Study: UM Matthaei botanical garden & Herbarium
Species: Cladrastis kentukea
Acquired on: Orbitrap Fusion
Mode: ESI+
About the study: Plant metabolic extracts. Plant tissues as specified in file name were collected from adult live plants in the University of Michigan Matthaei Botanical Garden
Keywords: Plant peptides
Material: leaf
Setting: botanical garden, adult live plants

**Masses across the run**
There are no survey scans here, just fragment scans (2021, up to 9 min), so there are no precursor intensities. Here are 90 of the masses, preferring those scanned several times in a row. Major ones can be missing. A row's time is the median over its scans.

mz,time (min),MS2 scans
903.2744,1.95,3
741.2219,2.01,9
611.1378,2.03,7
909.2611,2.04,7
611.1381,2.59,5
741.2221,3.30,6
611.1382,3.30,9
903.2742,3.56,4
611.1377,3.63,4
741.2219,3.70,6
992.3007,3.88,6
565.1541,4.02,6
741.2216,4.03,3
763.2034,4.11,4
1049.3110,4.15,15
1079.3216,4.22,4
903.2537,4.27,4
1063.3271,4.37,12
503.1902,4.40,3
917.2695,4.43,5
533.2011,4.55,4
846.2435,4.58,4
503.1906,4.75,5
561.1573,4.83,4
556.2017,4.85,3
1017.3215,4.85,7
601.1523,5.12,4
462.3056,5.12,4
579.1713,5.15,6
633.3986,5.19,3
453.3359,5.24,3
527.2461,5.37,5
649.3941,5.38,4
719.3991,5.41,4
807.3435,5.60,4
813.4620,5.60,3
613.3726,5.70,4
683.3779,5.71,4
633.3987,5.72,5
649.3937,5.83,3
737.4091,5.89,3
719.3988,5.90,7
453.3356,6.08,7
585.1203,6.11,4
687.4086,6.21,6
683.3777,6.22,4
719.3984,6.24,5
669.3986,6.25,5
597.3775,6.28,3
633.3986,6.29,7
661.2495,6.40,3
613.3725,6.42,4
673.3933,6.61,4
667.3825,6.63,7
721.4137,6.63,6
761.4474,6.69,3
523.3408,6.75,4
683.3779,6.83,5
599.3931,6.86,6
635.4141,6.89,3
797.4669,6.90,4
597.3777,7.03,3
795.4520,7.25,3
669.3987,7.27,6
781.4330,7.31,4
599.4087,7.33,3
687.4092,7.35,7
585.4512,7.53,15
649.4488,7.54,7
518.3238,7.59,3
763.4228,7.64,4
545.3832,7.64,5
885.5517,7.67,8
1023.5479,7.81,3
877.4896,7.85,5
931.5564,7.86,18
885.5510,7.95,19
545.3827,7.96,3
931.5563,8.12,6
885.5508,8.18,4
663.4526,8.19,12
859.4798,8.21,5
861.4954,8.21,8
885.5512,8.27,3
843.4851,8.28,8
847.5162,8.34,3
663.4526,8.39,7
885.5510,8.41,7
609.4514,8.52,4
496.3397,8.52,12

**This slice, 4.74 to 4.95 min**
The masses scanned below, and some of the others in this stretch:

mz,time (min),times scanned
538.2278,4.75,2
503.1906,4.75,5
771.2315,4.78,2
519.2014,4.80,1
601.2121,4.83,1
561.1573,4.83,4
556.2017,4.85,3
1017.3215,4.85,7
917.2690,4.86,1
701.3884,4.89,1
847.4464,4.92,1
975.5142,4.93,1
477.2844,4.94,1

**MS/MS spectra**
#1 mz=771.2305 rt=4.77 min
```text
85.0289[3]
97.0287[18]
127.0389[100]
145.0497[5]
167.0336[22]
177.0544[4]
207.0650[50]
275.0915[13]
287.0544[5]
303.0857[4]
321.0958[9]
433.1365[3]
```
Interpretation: C34H43O20+; most likely C34H42O20 as [M+H]+. No structure assigned. (p = 0.75).
Assigned peaks: m/z 97.0287 C5H5O2+; m/z 127.0389 C6H7O3+; m/z 145.0497 C6H9O4+; m/z 167.0336 C8H7O4+; m/z 207.0650 C11H11O4+; m/z 275.0915 C15H15O5+; m/z 287.0544 C15H11O6+; m/z 321.0958 C16H17O7+

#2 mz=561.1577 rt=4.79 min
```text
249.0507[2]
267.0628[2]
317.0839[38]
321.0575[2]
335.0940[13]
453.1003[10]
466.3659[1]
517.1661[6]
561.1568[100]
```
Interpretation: C25H30NaO13+; most likely C25H30O13 as [M+Na]+. No structure assigned. (p = 0.98).
Assigned peaks: m/z 267.0628 C14H12NaO4+; m/z 317.0839 C11H18NaO9+; m/z 321.0575 C13H14NaO8+; m/z 335.0940 C11H20NaO10+; m/z 453.1003 C18H22NaO12+; m/z 517.1661 C24H30NaO11+; m/z 561.1568 precursor
Chance of each structure for C25H30O13 [M+Na]+: O=C(OCc1ccccc1)c1c(O)cccc1OC1OC(COC2OCC(O)C(O)C2O)C(O)C(O)C1O (in silico), p=15%; O=C(OCc1ccccc1)c1c(O)cccc1OC1OC(COC2OCC(O)(CO)C2O)C(O)C(O)C1O, p=8%; not listed, p=77%

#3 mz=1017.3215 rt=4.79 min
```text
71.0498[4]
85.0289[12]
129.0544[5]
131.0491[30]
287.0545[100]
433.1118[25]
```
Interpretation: The ion is C48H57O24+. (p = 1.00). Likely class: Flavonoids.
Assigned peaks: m/z 71.0498 C4H7O+; m/z 85.0289 C4H5O2+; m/z 129.0544 C6H9O3+; m/z 131.0491 C9H7O+; m/z 287.0545 C15H11O6+; m/z 433.1118 C21H21O10+

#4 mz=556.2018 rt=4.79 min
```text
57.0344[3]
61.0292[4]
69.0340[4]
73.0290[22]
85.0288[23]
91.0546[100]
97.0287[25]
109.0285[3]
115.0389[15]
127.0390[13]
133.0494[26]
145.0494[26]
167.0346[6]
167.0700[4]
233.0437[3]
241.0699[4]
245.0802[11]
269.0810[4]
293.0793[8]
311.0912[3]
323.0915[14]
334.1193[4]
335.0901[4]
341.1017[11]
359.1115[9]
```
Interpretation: Elutes with scan 2, and the two masses fit one molecule, C25H30O13, as [M+Na]+ there and [M+NH4]+ here. The ion is then C25H34NO13+.
Assigned peaks: m/z 69.0340 C4H5O+; m/z 73.0290 C3H5O2+; m/z 85.0288 C4H5O2+; m/z 91.0546 C7H7+; m/z 97.0287 C5H5O2+; m/z 115.0389 C5H7O3+; m/z 127.0390 C6H7O3+; m/z 133.0494 C5H9O4+; m/z 145.0494 C6H9O4+; m/z 167.0346 C8H7O4+; m/z 241.0699 C11H13O6+; m/z 245.0802 C14H13O4+; m/z 269.0810 C16H13O4+; m/z 359.1115 C19H19O7+
Chance of each structure for C25H30O13 [M+NH4]+: O=C(OCc1ccccc1)c1cc(O)ccc1OC1OC(COC2OCC(O)C(O)C2O)C(O)C(O)C1O (in silico), p=8%; O=C(OCc1ccccc1)c1c(O)cccc1OC1OC(COC2OCC(O)C(O)C2O)C(O)C(O)C1O (in silico), p=5%; O=C(OCc1ccccc1)c1ccc(OC2OC(COC3OCC(O)C(O)C3O)C(O)C(O)C2O)cc1O, p=4%; not listed, p=83%

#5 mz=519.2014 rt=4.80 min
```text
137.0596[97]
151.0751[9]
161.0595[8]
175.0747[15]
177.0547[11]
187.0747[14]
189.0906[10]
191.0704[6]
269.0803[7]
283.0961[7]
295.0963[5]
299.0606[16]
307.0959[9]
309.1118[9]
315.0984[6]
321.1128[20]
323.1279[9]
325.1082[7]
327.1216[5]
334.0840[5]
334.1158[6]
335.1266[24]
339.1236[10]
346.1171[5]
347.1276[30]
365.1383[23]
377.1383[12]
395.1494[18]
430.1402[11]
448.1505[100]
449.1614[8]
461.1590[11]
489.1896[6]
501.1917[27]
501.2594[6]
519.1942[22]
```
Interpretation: The ion is C30H31O8+. (p = 0.93).
Assigned peaks: m/z 137.0596 C8H9O2+; m/z 151.0751 C9H11O2+; m/z 161.0595 C10H9O2+; m/z 175.0747 C11H11O2+; m/z 177.0547 C10H9O3+; m/z 187.0747 C12H11O2+; m/z 189.0906 C12H13O2+; m/z 191.0704 C11H11O3+; m/z 269.0803 C16H13O4+; m/z 283.0961 C17H15O4+; m/z 295.0963 C18H15O4+; m/z 307.0959 C19H15O4+; m/z 309.1118 C19H17O4+; m/z 321.1128 C20H17O4+; m/z 323.1279 C20H19O4+; m/z 325.1082 C19H17O5+; m/z 327.1216 C19H19O5+; m/z 335.1266 C21H19O4+; m/z 339.1236 C20H19O5+; m/z 347.1276 C22H19O4+; m/z 365.1383 C22H21O5+; m/z 377.1383 C23H21O5+; m/z 395.1494 C23H23O6+; m/z 430.1402 C26H22O6+•; m/z 448.1505 C26H24O7+•; m/z 461.1590 C27H25O7+; m/z 489.1896 C29H29O7+; m/z 501.1917 C30H29O7+

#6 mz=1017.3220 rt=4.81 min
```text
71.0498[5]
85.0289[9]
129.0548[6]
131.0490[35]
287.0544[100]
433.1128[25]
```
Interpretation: The ion is C48H57O24+. (p = 1.00). Likely class: Flavonoids.
Assigned peaks: m/z 71.0498 C4H7O+; m/z 85.0289 C4H5O2+; m/z 129.0548 C6H9O3+; m/z 131.0490 C9H7O+; m/z 287.0544 C15H11O6+; m/z 433.1128 C21H21O10+

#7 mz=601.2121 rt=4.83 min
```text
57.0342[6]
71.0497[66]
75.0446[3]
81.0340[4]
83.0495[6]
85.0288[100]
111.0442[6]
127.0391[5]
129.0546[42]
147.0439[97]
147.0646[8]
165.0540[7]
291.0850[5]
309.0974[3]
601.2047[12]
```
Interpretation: The ion is C27H37O15+. (p = 0.99).
Assigned peaks: m/z 57.0342 C3H5O+; m/z 71.0497 C4H7O+; m/z 81.0340 C5H5O+; m/z 83.0495 C5H7O+; m/z 85.0288 C4H5O2+; m/z 111.0442 C6H7O2+; m/z 127.0391 C6H7O3+; m/z 129.0546 C6H9O3+; m/z 147.0439 C9H7O2+; m/z 147.0646 C6H11O4+; m/z 165.0540 C9H9O3+; m/z 291.0850 C15H15O6+

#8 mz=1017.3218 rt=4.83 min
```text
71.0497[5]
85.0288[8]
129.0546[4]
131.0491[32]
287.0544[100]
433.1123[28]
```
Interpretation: The ion is C48H57O24+. (p = 1.00). Likely class: Flavonoids.
Assigned peaks: m/z 71.0497 C4H7O+; m/z 85.0288 C4H5O2+; m/z 131.0491 C9H7O+; m/z 287.0544 C15H11O6+; m/z 433.1123 C21H21O10+

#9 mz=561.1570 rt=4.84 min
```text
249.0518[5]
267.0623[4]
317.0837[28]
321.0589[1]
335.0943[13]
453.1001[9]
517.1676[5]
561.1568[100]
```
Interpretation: C25H30NaO13+; most likely C25H30O13 as [M+Na]+. No structure assigned. (p = 0.99).
Assigned peaks: m/z 249.0518 C14H10NaO3+; m/z 267.0623 C14H12NaO4+; m/z 317.0837 C11H18NaO9+; m/z 335.0943 C11H20NaO10+; m/z 453.1001 C18H22NaO12+; m/z 517.1676 C24H30NaO11+; m/z 561.1568 precursor
Chance of each structure for C25H30O13 [M+Na]+: O=C(OCc1ccccc1)c1c(O)cccc1OC1OC(COC2OCC(O)C(O)C2O)C(O)C(O)C1O (in silico), p=15%; O=C(OCc1ccccc1)c1c(O)cccc1OC1OC(COC2OCC(O)(CO)C2O)C(O)C(O)C1O, p=8%; not listed, p=77%

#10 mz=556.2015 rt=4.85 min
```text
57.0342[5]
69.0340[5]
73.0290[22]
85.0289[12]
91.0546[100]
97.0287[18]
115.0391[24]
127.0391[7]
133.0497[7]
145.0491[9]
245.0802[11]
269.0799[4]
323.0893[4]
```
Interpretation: Appears at about the same time as scan 2, and the two masses fit one molecule, C25H30O13, as [M+Na]+ there and [M+NH4]+ here. That would make the ion C25H34NO13+.
Assigned peaks: m/z 57.0342 C3H5O+; m/z 69.0340 C4H5O+; m/z 73.0290 C3H5O2+; m/z 85.0289 C4H5O2+; m/z 91.0546 C7H7+; m/z 97.0287 C5H5O2+; m/z 115.0391 C5H7O3+; m/z 127.0391 C6H7O3+; m/z 133.0497 C5H9O4+; m/z 145.0491 C6H9O4+; m/z 245.0802 C14H13O4+
Chance of each structure for C25H30O13 [M+NH4]+: O=C(OCc1ccccc1)c1cc(O)ccc1OC1OC(COC2OCC(O)C(O)C2O)C(O)C(O)C1O (in silico), p=8%; O=C(OCc1ccccc1)c1c(O)cccc1OC1OC(COC2OCC(O)C(O)C2O)C(O)C(O)C1O (in silico), p=5%; O=C(OCc1ccccc1)c1ccc(OC2OC(COC3OCC(O)C(O)C3O)C(O)C(O)C2O)cc1O, p=4%; not listed, p=83%

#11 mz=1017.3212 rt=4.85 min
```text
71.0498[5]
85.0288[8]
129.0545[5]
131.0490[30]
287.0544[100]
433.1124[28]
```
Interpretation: The ion is C48H57O24+. (p = 1.00). Likely class: Flavonoids.
Assigned peaks: m/z 71.0498 C4H7O+; m/z 85.0288 C4H5O2+; m/z 129.0545 C6H9O3+; m/z 131.0490 C9H7O+; m/z 287.0544 C15H11O6+; m/z 433.1124 C21H21O10+

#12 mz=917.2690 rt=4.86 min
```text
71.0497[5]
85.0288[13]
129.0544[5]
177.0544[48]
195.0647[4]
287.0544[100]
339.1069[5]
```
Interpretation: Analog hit: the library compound | CC1OC(OCC2OC(Oc3c(-c4ccc(O)cc4)oc4cc(OC5OC(C)C(O)C(O)C5O)cc(O)c4c3=O)C(O)C(O)C2OC(=O)C=Cc2ccc(O)cc2)C(O)C(O)C1O | [M+H]+ | delta +30.0106 | +CH2O. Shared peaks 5, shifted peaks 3. Ion C43H49O22+, neutral C43H48O22. The formula is firmer than the structure.
Assigned peaks: m/z 71.0497 C4H7O+; m/z 85.0288 C4H5O2+; m/z 129.0544 C6H9O3+; m/z 177.0544 C10H9O3+; m/z 195.0647 C10H11O4+; m/z 287.0544 C15H11O6+; m/z 339.1069 C16H19O8+

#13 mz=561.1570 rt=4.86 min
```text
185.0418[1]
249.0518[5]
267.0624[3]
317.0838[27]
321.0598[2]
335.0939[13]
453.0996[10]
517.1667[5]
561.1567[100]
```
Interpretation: C25H30NaO13+; most likely C25H30O13 as [M+Na]+. No structure assigned. (p = 0.99).
Assigned peaks: m/z 249.0518 C14H10NaO3+; m/z 267.0624 C14H12NaO4+; m/z 317.0838 C11H18NaO9+; m/z 321.0598 C15H13O8+; m/z 335.0939 C11H20NaO10+; m/z 453.0996 C18H22NaO12+; m/z 517.1667 C24H30NaO11+; m/z 561.1567 precursor
Chance of each structure for C25H30O13 [M+Na]+: O=C(OCc1ccccc1)c1c(O)cccc1OC1OC(COC2OCC(O)C(O)C2O)C(O)C(O)C1O (in silico), p=15%; O=C(OCc1ccccc1)c1c(O)cccc1OC1OC(COC2OCC(O)(CO)C2O)C(O)C(O)C1O, p=8%; not listed, p=77%

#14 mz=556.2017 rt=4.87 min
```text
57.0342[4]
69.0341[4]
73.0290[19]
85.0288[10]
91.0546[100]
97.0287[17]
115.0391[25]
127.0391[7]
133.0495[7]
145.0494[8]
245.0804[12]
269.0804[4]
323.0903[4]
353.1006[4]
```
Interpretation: Appears at about the same time as scan 2, and together they fit one molecule, C25H30O13, as [M+Na]+ there and [M+NH4]+ here. So this ion is probably C25H34NO13+.
Assigned peaks: m/z 57.0342 C3H5O+; m/z 73.0290 C3H5O2+; m/z 85.0288 C4H5O2+; m/z 91.0546 C7H7+; m/z 97.0287 C5H5O2+; m/z 115.0391 C5H7O3+; m/z 127.0391 C6H7O3+; m/z 133.0495 C5H9O4+; m/z 145.0494 C6H9O4+; m/z 245.0804 C14H13O4+
Chance of each structure for C25H30O13 [M+NH4]+: O=C(OCc1ccccc1)c1cc(O)ccc1OC1OC(COC2OCC(O)C(O)C2O)C(O)C(O)C1O (in silico), p=8%; O=C(OCc1ccccc1)c1c(O)cccc1OC1OC(COC2OCC(O)C(O)C2O)C(O)C(O)C1O (in silico), p=5%; O=C(OCc1ccccc1)c1ccc(OC2OC(COC3OCC(O)C(O)C3O)C(O)C(O)C2O)cc1O, p=4%; not listed, p=83%

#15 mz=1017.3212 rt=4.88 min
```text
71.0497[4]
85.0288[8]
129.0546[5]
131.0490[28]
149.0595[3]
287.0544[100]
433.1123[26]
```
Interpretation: The ion is C48H57O24+. (p = 1.00). Likely class: Flavonoids.
Assigned peaks: m/z 85.0288 C4H5O2+; m/z 129.0546 C6H9O3+; m/z 131.0490 C9H7O+; m/z 287.0544 C15H11O6+; m/z 433.1123 C21H21O10+

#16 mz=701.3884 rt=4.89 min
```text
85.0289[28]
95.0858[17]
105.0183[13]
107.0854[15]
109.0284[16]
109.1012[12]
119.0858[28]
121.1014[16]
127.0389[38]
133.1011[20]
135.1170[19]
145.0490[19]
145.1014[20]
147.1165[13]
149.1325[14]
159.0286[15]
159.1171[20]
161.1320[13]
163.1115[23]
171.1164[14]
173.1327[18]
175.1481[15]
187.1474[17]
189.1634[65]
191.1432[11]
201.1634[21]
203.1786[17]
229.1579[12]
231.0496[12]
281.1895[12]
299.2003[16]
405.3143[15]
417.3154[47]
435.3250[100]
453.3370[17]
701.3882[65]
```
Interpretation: Tentative composition C39H57O11+. (p = 0.90).
Assigned peaks: m/z 85.0289 C4H5O2+; m/z 95.0858 C7H11+; m/z 105.0183 C3H5O4+; m/z 107.0854 C8H11+; m/z 109.0284 C6H5O2+; m/z 109.1012 C8H13+; m/z 119.0858 C9H11+; m/z 127.0389 C6H7O3+; m/z 133.1011 C10H13+; m/z 135.1170 C10H15+; m/z 145.0490 C6H9O4+; m/z 145.1014 C11H13+; m/z 147.1165 C11H15+; m/z 149.1325 C11H17+; m/z 159.0286 C6H7O5+; m/z 159.1171 C12H15+; m/z 161.1320 C12H17+; m/z 163.1115 C11H15O+; m/z 171.1164 C13H15+; m/z 173.1327 C13H17+; m/z 175.1481 C13H19+; m/z 187.1474 C14H19+; m/z 189.1634 C14H21+; m/z 191.1432 C13H19O+; m/z 201.1634 C15H21+; m/z 203.1786 C15H23+; m/z 229.1579 C16H21O+; m/z 231.0496 C9H11O7+; m/z 281.1895 C20H25O+; m/z 299.2003 C20H27O2+; m/z 405.3143 C29H41O+; m/z 417.3154 C30H41O+; m/z 435.3250 C30H43O2+; m/z 453.3370 C30H45O3+; m/z 701.3882 precursor

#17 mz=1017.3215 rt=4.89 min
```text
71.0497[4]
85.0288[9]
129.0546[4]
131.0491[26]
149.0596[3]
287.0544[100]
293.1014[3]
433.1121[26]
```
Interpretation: The ion is C48H57O24+. (p = 1.00). Likely class: Flavonoids.
Assigned peaks: m/z 71.0497 C4H7O+; m/z 85.0288 C4H5O2+; m/z 129.0546 C6H9O3+; m/z 131.0491 C9H7O+; m/z 287.0544 C15H11O6+; m/z 433.1121 C21H21O10+

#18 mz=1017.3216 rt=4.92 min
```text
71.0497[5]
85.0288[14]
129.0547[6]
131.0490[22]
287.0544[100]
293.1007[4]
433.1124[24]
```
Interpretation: The ion is C48H57O24+. (p = 1.00). Likely class: Flavonoids.
Assigned peaks: m/z 71.0497 C4H7O+; m/z 85.0288 C4H5O2+; m/z 129.0547 C6H9O3+; m/z 131.0490 C9H7O+; m/z 287.0544 C15H11O6+; m/z 293.1007 C15H17O6+; m/z 433.1124 C21H21O10+

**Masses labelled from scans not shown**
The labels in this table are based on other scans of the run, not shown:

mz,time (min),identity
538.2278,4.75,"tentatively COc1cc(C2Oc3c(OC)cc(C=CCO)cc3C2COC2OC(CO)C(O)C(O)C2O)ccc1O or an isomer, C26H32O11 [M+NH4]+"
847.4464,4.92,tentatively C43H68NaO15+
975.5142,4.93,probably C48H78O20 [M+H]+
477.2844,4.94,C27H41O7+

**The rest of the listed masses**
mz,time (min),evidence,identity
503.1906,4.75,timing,probably [M+H-H2O]+ of the molecule that gives 538.2278 (C26H32O11)
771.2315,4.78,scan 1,probably C34H42O20 [M+H]+
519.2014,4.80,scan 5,C30H31O8+
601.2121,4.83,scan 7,C27H37O15+
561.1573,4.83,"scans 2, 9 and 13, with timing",probably [M+Na]+ of the molecule that gives 556.2017 (C25H30O13)
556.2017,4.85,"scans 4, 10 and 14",probably C25H30O13 [M+NH4]+
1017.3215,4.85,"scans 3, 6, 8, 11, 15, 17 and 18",C48H57O24+
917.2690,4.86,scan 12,probably C43H48O22 [M+H]+
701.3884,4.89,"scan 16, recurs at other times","tentatively C39H57O11+ (perhaps background, or a peak's tail)"

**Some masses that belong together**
- At 4.75 min, 2 masses probably come from one molecule, tentatively COc1cc(C2Oc3c(OC)cc(C=CCO)cc3C2COC2OC(CO)C(O)C(O)C2O)ccc1O or an isomer (C26H32O11): 538.2278 [M+NH4]+ and 503.1906 [M+H-H2O]+.
- At 4.85 min, 2 masses probably come from one molecule, C25H30O13: 556.2017 [M+NH4]+ and 561.1573 [M+Na]+.